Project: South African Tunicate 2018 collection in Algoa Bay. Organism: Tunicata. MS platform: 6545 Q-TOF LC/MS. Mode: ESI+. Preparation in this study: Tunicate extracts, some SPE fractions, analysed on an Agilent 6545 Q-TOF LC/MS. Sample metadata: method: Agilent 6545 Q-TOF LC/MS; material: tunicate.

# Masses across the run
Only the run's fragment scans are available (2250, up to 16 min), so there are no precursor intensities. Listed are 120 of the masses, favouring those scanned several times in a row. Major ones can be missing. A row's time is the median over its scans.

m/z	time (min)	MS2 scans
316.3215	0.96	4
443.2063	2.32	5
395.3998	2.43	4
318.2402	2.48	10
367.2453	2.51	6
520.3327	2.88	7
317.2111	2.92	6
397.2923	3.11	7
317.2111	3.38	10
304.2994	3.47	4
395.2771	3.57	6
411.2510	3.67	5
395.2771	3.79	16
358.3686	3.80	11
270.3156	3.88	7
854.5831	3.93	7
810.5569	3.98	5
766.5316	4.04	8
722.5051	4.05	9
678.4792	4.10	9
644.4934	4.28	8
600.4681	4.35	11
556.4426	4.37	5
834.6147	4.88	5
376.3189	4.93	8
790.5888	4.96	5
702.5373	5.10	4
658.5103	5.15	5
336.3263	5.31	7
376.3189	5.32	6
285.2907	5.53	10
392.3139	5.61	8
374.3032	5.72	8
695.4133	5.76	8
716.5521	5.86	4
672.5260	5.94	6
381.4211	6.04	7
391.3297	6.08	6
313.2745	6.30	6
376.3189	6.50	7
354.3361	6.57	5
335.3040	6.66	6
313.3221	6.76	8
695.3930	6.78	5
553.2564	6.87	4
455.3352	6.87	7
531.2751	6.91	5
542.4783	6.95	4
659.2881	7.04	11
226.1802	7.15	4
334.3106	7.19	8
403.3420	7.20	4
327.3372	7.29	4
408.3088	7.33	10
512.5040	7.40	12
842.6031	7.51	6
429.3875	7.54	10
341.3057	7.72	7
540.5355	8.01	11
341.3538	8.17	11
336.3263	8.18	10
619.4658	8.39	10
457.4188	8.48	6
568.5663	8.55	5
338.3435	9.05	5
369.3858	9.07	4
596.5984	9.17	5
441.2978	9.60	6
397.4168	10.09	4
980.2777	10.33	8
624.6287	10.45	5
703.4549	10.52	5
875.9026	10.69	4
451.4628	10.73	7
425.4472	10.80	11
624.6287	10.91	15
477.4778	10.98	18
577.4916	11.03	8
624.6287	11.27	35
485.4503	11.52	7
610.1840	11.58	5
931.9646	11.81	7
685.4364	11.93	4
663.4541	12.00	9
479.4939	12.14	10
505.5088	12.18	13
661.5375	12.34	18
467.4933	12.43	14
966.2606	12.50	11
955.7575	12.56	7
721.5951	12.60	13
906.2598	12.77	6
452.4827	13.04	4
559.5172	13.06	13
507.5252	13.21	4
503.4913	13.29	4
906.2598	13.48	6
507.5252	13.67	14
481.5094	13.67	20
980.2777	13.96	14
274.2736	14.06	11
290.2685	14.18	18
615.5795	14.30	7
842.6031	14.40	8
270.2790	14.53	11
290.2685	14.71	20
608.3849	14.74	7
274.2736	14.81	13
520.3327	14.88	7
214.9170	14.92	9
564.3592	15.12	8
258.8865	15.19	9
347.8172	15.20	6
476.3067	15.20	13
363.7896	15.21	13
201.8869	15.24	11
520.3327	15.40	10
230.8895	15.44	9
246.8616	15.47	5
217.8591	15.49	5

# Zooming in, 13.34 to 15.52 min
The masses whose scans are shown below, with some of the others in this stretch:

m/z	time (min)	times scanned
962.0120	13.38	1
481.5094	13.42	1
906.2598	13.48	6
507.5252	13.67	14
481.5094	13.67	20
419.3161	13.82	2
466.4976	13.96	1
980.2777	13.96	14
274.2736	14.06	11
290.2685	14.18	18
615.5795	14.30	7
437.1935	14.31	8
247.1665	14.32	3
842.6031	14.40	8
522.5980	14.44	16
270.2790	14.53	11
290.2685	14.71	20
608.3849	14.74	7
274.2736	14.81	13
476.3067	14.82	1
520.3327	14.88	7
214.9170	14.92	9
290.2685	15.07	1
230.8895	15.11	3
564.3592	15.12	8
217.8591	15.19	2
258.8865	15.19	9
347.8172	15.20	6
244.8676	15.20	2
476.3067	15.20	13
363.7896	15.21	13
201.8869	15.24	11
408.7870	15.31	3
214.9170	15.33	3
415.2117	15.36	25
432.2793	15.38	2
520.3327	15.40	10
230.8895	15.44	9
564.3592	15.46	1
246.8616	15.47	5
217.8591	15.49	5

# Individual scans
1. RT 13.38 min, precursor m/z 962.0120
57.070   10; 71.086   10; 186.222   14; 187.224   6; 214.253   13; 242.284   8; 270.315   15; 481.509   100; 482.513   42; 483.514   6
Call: Ion formula C62H129N4O2+; adduct and structure open. Another ion of the same compound would help confirm this.
Fragment ions: 57.070 C4H9+ | 71.086 C5H11+ | 186.222 C12H28N+ | 214.253 C14H32N+ | 242.284 C16H36N+ | 270.315 C18H40N+ | 481.509 C31H65N2O+

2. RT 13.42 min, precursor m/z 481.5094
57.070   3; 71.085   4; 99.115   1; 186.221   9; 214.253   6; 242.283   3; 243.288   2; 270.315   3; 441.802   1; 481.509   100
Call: Ion formula C31H65N2O+; adduct and structure open.
Fragment ions: 57.070 C4H9+ | 71.085 C5H11+ | 186.221 C12H28N+ | 214.253 C14H32N+ | 242.283 C16H36N+ | 270.315 C18H40N+ | 481.509 precursor

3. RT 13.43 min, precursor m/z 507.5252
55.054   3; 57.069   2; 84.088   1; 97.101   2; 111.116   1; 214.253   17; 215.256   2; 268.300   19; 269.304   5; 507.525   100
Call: Ion formula C33H67N2O+; adduct and structure open.
Fragment ions: 55.054 C4H7+ | 57.069 C4H9+ | 97.101 C7H13+ | 214.253 C14H32N+ | 268.300 C18H38N+ | 507.525 precursor

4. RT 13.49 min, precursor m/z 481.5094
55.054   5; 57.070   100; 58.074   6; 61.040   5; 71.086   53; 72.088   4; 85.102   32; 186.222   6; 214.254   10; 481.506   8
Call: Ion C31H65N2O+, likely [M+H]+ of C31H64N2O; structure open.
Fragment ions: 55.054 C4H7+ | 57.070 C4H9+ | 71.086 C5H11+ | 85.102 C6H13+ | 186.222 C12H28N+ | 214.254 C14H32N+ | 481.506 precursor
Candidates for C31H64N2O [M+H]+, with the chance of each: 1-dodecyl-3-octadecylurea, CCCCCCCCCCCCCCCCCCNC(=O)NCCCCCCCCCCCC (0.16) | CCCCCCCCCCCCCCCCNC(=O)NCCCCCCCCCCCCCC (in silico) (0.08) | other (0.76)

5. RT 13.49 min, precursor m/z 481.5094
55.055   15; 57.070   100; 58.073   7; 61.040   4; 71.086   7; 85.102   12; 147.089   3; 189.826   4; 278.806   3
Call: Ion C31H65N2O+, likely [M+H]+ of C31H64N2O; structure open.
Fragment ions: 55.055 C4H7+ | 57.070 C4H9+ | 71.086 C5H11+ | 85.102 C6H13+
Candidates for C31H64N2O [M+H]+, with the chance of each: 1-dodecyl-3-octadecylurea, CCCCCCCCCCCCCCCCCCNC(=O)NCCCCCCCCCCCC (0.16) | CCCCCCCCCCCCCCCCNC(=O)NCCCCCCCCCCCCCC (in silico) (0.08) | other (0.76)

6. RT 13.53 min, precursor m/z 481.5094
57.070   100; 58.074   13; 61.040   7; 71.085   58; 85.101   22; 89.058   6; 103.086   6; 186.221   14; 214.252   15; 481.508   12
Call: Ion C31H65N2O+, likely [M+H]+ of C31H64N2O; structure open.
Fragment ions: 57.070 C4H9+ | 71.085 C5H11+ | 85.101 C6H13+ | 186.221 C12H28N+ | 214.252 C14H32N+ | 481.508 precursor
Candidates for C31H64N2O [M+H]+, with the chance of each: 1-dodecyl-3-octadecylurea, CCCCCCCCCCCCCCCCCCNC(=O)NCCCCCCCCCCCC (0.16) | CCCCCCCCCCCCCCCCNC(=O)NCCCCCCCCCCCCCC (in silico) (0.08) | other (0.76)

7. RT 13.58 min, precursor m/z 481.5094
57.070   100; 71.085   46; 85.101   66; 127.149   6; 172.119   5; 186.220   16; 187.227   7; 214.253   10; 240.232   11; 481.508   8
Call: Ion C31H65N2O+, likely [M+H]+ of C31H64N2O; structure open.
Fragment ions: 57.070 C4H9+ | 71.085 C5H11+ | 85.101 C6H13+ | 127.149 C9H19+ | 214.253 C14H32N+ | 240.232 C15H30NO+ | 481.508 precursor
Candidates for C31H64N2O [M+H]+, with the chance of each: 1-dodecyl-3-octadecylurea, CCCCCCCCCCCCCCCCCCNC(=O)NCCCCCCCCCCCC (0.16) | CCCCCCCCCCCCCCCCNC(=O)NCCCCCCCCCCCCCC (in silico) (0.08) | other (0.76)

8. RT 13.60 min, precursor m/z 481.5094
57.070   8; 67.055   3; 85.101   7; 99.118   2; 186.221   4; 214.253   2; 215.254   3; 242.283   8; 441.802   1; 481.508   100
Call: Ion C31H65N2O+, likely [M+H]+ of C31H64N2O; structure open. This scan alone may not settle the call.
Fragment ions: 57.070 C4H9+ | 67.055 C5H7+ | 85.101 C6H13+ | 99.118 C7H15+ | 214.253 C14H32N+ | 242.283 C16H36N+ | 481.508 precursor
Candidates for C31H64N2O [M+H]+, with the chance of each: 1-dodecyl-3-octadecylurea, CCCCCCCCCCCCCCCCCCNC(=O)NCCCCCCCCCCCC (0.14) | CCCCCCCCCCCCCCCCNC(=O)NCCCCCCCCCCCCCC (in silico) (0.07) | other (0.79)

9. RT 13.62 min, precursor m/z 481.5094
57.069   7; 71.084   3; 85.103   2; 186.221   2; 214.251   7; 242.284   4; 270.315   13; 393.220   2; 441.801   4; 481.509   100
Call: Ion C31H65N2O+, likely [M+H]+ of C31H64N2O; structure open. This scan alone may not settle the call.
Fragment ions: 57.069 C4H9+ | 186.221 C12H28N+ | 242.284 C16H36N+ | 270.315 C18H40N+ | 481.509 precursor
Candidates for C31H64N2O [M+H]+, with the chance of each: 1-dodecyl-3-octadecylurea, CCCCCCCCCCCCCCCCCCNC(=O)NCCCCCCCCCCCC (0.14) | CCCCCCCCCCCCCCCCNC(=O)NCCCCCCCCCCCCCC (in silico) (0.07) | other (0.79)

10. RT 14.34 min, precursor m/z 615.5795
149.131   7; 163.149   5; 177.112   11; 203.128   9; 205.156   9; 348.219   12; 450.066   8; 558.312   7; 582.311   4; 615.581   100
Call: Tentative composition C38H76N2NaO2+. Another ion of the same compound would help confirm this.

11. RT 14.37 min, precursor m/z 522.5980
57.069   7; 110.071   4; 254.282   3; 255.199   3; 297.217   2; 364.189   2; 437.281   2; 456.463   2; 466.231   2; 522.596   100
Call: Tentative composition C36H76N+.

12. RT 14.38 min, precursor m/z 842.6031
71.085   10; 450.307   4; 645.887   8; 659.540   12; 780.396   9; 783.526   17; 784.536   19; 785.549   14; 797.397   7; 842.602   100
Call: Ion C48H86NNaO7P+, likely [M+Na]+ of C48H86NO7P; structure open. Class: Glycerophospholipids. This scan alone may not settle the call.
Fragment ions: 71.085 C5H11+ | 783.526 C45H77NaO7P+ (loss of C3H9N) | 784.536 C45H78NaO7P+• | 842.602 precursor

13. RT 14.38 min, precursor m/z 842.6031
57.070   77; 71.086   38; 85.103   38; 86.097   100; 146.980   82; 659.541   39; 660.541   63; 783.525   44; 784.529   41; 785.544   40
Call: Tentative composition C48H86NNaO7P+. Class: Glycerophospholipids.
Fragment ions: 57.070 C4H9+ | 71.086 C5H11+ | 86.097 C5H12N+ | 784.529 C44H76NNaO7P+ (loss of C4H10) | 785.544 C45H79NaO7P+ (loss of C3H7N)

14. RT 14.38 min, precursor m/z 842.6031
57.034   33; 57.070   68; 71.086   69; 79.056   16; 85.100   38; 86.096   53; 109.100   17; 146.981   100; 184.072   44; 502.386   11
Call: Ion C48H86NNaO7P+, likely [M+Na]+ of C48H86NO7P; structure open. Class: Glycerophospholipids. This scan alone may not settle the call.
Fragment ions: 57.034 C3H5O+ | 57.070 C4H9+ | 71.086 C5H11+ | 86.096 C5H12N+ | 146.981 C2H5NaO4P+ | 502.386 C29H53NNaO4+

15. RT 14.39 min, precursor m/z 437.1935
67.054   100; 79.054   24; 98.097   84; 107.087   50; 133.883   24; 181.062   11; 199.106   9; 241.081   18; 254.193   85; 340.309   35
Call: Tentative composition C24H30NaO6+. This scan alone may not settle the call. Some main peaks are unassigned, so the spectrum may be mixed.

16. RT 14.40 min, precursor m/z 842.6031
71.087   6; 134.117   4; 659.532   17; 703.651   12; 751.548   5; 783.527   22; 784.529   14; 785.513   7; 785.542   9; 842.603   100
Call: Tentatively the lipid PC O-40:6 (C48H86NO7P, [M+Na]+).
Fragment ions: 134.117 C6H16NO2+ | 703.651 C45H85NO4+• | 783.527 C45H77NaO7P+ (loss of C3H9N) | 784.529 C44H76NNaO7P+ (loss of C4H10) | 785.542 C45H79NaO7P+ (loss of C3H7N) | 842.603 precursor

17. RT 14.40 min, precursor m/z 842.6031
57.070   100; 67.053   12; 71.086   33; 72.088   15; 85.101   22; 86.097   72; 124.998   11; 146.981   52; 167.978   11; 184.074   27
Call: Ion C48H86NNaO7P+, likely [M+Na]+ of C48H86NO7P; structure open. Class: Glycerophospholipids. This scan alone may not settle the call.
Fragment ions: 57.070 C4H9+ | 71.086 C5H11+ | 85.101 C6H13+ | 86.097 C5H12N+ | 146.981 C2H5NaO4P+

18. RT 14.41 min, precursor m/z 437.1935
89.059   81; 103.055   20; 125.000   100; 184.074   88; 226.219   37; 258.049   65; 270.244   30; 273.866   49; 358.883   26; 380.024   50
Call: Low-mass fragments fit 103.055 C8H7+, 89.059 C4H9O2+. Possible markers: 89.059 (polyethylene glycol unit). Tentative formulas, best first: C24H30NaO6+, score 0.19. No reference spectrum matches.

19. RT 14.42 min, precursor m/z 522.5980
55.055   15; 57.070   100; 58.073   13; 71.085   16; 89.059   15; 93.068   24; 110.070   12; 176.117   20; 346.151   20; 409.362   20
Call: Ion formula C36H76N+; adduct and structure open. Some main peaks are unassigned, so the spectrum may be mixed.

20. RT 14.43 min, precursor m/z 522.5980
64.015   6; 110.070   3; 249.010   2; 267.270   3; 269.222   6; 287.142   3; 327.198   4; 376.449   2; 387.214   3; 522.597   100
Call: Ion formula C36H76N+; adduct and structure open. This scan alone may not settle the call.

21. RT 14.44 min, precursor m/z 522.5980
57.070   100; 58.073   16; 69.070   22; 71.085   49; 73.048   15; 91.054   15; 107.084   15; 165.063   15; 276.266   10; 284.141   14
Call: Ion formula C36H76N+; adduct and structure open.

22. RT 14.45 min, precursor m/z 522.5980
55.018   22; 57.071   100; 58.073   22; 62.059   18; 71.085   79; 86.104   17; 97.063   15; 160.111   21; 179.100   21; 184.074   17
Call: Ion formula C36H76N+; adduct and structure open.

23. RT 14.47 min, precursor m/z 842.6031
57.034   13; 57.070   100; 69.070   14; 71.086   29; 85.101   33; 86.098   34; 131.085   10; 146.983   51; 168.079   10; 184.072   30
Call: Ion C48H86NNaO7P+, likely [M+Na]+ of C48H86NO7P; structure open. Class: Glycerophospholipids. This scan alone may not settle the call.
Fragment ions: 57.034 C3H5O+ | 57.070 C4H9+ | 69.070 C5H9+ | 71.086 C5H11+ | 85.101 C6H13+ | 131.085 C10H11+ | 146.983 C2H5NaO4P+

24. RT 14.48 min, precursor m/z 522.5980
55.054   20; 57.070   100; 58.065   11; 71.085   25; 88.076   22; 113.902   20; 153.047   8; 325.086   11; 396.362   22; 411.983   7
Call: Tentatively N,N-Didodecyl-1-dodecanamine, CCCCCCCCCCCCN(CCCCCCCCCCCC)CCCCCCCCCCCC or a related isomer (C36H75N, [M+H]+). Class: Organonitrogen compounds.
Fragment ions: 55.054 C4H7+ | 57.070 C4H9+ | 58.065 C3H8N+ | 71.085 C5H11+
Candidates for C36H75N [M+H]+, with the chance of each: N,N-Didodecyl-1-dodecanamine, CCCCCCCCCCCCN(CCCCCCCCCCCC)CCCCCCCCCCCC (0.44) | other (0.56)

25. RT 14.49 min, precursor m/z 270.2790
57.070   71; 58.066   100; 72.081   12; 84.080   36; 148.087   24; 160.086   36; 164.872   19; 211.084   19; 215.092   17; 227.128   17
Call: Ion C17H36NO+, likely [M+H]+ of C17H35NO; structure open.
Fragment ions: 57.070 C4H9+ | 58.066 C3H8N+ | 72.081 C4H10N+ | 84.080 C5H10N+

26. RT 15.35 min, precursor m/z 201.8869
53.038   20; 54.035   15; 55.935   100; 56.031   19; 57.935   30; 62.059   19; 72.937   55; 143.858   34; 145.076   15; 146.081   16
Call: Likely inorganic or metal-containing ion. This scan alone may not settle the call.

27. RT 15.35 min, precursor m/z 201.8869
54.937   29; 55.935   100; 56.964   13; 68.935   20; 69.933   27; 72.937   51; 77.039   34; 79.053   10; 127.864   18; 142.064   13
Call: Likely inorganic or metal-containing ion.

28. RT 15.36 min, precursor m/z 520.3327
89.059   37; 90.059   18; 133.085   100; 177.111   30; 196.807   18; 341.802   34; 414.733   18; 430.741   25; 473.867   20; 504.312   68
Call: Likely undecaethylene glycol, OCCOCCOCCOCCOCCOCCOCCOCCOCCOCCOCCO (C22H46O12, [M+NH4]+).

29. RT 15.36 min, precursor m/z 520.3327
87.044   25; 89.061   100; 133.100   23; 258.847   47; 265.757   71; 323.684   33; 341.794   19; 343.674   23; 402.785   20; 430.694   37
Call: Tentative composition C22H50NO12+. Some main peaks are unassigned, so the spectrum may be mixed.

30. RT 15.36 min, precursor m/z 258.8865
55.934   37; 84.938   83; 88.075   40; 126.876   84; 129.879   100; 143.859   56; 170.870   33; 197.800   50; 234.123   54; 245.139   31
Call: Likely inorganic or metal-containing ion. This scan alone may not settle the call.

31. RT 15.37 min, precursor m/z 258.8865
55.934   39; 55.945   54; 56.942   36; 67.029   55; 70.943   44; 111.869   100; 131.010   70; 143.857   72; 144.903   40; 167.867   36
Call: Likely inorganic or metal-containing ion.

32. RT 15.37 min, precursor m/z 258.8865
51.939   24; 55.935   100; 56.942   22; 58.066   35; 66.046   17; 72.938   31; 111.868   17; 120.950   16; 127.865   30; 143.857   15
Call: Likely inorganic or metal-containing ion.

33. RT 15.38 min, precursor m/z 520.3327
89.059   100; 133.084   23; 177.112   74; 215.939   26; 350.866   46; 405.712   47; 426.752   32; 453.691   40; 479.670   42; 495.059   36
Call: Likely undecaethylene glycol, OCCOCCOCCOCCOCCOCCOCCOCCOCCOCCOCCO (C22H46O12, [M+NH4]+). Some main peaks are unassigned, so the spectrum may be mixed.

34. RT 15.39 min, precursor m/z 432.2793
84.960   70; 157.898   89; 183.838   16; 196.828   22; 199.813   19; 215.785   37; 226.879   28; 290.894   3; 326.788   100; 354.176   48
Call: Tentative composition C18H42NO10+. This scan alone may not settle the call. Some main peaks are unassigned, so the spectrum may be mixed.

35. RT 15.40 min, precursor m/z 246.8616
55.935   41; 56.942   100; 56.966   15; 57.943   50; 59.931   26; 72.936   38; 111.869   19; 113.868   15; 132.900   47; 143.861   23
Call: Likely inorganic or metal-containing ion.

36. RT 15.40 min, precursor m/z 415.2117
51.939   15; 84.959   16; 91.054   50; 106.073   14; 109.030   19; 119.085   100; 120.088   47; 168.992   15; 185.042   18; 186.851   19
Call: Ion formula C24H31O6+; adduct and structure open. Some main peaks are unassigned, so the spectrum may be mixed.

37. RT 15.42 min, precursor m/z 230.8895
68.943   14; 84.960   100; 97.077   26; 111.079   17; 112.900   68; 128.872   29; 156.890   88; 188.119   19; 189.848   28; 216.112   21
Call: Likely inorganic or metal-containing ion.

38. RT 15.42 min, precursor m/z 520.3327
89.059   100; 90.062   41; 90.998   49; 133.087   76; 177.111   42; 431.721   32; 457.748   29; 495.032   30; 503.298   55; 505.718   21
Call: Likely undecaethylene glycol, OCCOCCOCCOCCOCCOCCOCCOCCOCCOCCOCCO (C22H46O12, [M+NH4]+).

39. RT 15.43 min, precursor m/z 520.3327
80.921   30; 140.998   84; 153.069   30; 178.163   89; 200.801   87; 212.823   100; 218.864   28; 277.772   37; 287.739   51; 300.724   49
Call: Ion formula C22H50NO12+; adduct and structure open. This scan alone may not settle the call. Some main peaks are unassigned, so the spectrum may be mixed.

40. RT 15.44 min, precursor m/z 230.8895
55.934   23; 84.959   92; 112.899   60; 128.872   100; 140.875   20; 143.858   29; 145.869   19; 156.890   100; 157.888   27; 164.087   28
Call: Tentative composition C4HBrNaO5+. Some main peaks are unassigned, so the spectrum may be mixed.

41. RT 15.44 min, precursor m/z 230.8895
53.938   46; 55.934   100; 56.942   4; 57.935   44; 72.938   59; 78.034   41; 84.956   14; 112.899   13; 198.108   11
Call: Likely inorganic or metal-containing ion.

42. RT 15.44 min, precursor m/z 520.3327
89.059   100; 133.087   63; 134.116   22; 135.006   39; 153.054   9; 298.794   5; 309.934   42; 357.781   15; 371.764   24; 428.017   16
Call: Likely undecaethylene glycol, OCCOCCOCCOCCOCCOCCOCCOCCOCCOCCOCCO (C22H46O12, [M+NH4]+). Class: Organooxygen compounds.
Fragment ions: 89.059 C4H9O2+ | 133.087 C6H13O3+
Candidates for C22H46O12 [M+NH4]+, with the chance of each: undecaethylene glycol, OCCOCCOCCOCCOCCOCCOCCOCCOCCOCCOCCO (0.83) | other (0.17)

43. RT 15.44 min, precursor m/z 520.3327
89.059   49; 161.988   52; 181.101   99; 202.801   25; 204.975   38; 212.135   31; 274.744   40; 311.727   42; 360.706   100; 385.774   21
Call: Tentative composition C22H50NO12+. Some main peaks are unassigned, so the spectrum may be mixed.

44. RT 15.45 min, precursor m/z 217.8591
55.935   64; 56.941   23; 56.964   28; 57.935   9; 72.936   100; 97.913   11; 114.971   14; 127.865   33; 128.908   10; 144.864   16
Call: Likely inorganic or metal-containing ion.

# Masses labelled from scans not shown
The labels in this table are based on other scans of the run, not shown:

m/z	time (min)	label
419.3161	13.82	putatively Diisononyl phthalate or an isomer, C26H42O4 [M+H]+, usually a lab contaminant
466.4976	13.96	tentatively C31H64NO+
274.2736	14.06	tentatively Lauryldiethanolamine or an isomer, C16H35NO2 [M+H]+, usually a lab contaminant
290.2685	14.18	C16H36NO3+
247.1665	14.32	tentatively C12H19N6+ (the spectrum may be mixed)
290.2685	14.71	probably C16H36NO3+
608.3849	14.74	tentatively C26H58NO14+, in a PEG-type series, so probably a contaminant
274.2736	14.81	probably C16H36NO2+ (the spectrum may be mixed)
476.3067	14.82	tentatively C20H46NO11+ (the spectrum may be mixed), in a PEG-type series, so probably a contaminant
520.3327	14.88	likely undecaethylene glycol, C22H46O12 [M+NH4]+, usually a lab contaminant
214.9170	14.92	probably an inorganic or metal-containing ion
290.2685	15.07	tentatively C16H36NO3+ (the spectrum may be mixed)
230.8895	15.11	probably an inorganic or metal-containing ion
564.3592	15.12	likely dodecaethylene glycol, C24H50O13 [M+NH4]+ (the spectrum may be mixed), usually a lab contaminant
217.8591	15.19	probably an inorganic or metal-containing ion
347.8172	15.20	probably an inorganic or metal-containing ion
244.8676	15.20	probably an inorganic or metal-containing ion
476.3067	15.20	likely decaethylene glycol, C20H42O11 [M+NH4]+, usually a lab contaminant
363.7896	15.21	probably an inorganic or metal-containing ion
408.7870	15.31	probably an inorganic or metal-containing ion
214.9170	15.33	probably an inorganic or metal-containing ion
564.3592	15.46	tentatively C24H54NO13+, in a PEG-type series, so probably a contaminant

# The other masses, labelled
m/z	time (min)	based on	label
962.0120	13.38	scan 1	probably C62H129N4O2+
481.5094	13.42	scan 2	C31H65N2O+
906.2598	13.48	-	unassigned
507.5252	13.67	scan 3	C33H67N2O+
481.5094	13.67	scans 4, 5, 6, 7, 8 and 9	probably C31H64N2O [M+H]+
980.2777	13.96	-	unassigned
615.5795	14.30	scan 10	tentatively C38H76N2NaO2+
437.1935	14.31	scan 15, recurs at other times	tentatively C24H30NaO6+ (the spectrum may be mixed) (perhaps background, or a peak's tail)
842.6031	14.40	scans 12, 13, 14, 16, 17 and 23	tentatively PC O-40:6, C48H86NO7P [M+Na]+
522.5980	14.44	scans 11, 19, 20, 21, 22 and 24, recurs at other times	tentatively N,N-Didodecyl-1-dodecanamine or an isomer, C36H75N [M+H]+, usually a lab contaminant (perhaps background, or a peak's tail)
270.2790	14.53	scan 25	probably C17H35NO [M+H]+
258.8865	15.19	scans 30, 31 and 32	probably an inorganic or metal-containing ion
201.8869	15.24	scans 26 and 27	probably an inorganic or metal-containing ion
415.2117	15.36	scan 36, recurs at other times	probably C24H31O6+ (the spectrum may be mixed) (perhaps background, or a peak's tail)
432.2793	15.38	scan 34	tentatively C18H42NO10+ (the spectrum may be mixed), in a PEG-type series, so probably a contaminant
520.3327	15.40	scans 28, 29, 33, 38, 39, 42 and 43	likely undecaethylene glycol, C22H46O12 [M+NH4]+, usually a lab contaminant
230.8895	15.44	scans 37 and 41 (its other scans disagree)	probably an inorganic or metal-containing ion
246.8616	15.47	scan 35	probably an inorganic or metal-containing ion
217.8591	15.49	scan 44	probably an inorganic or metal-containing ion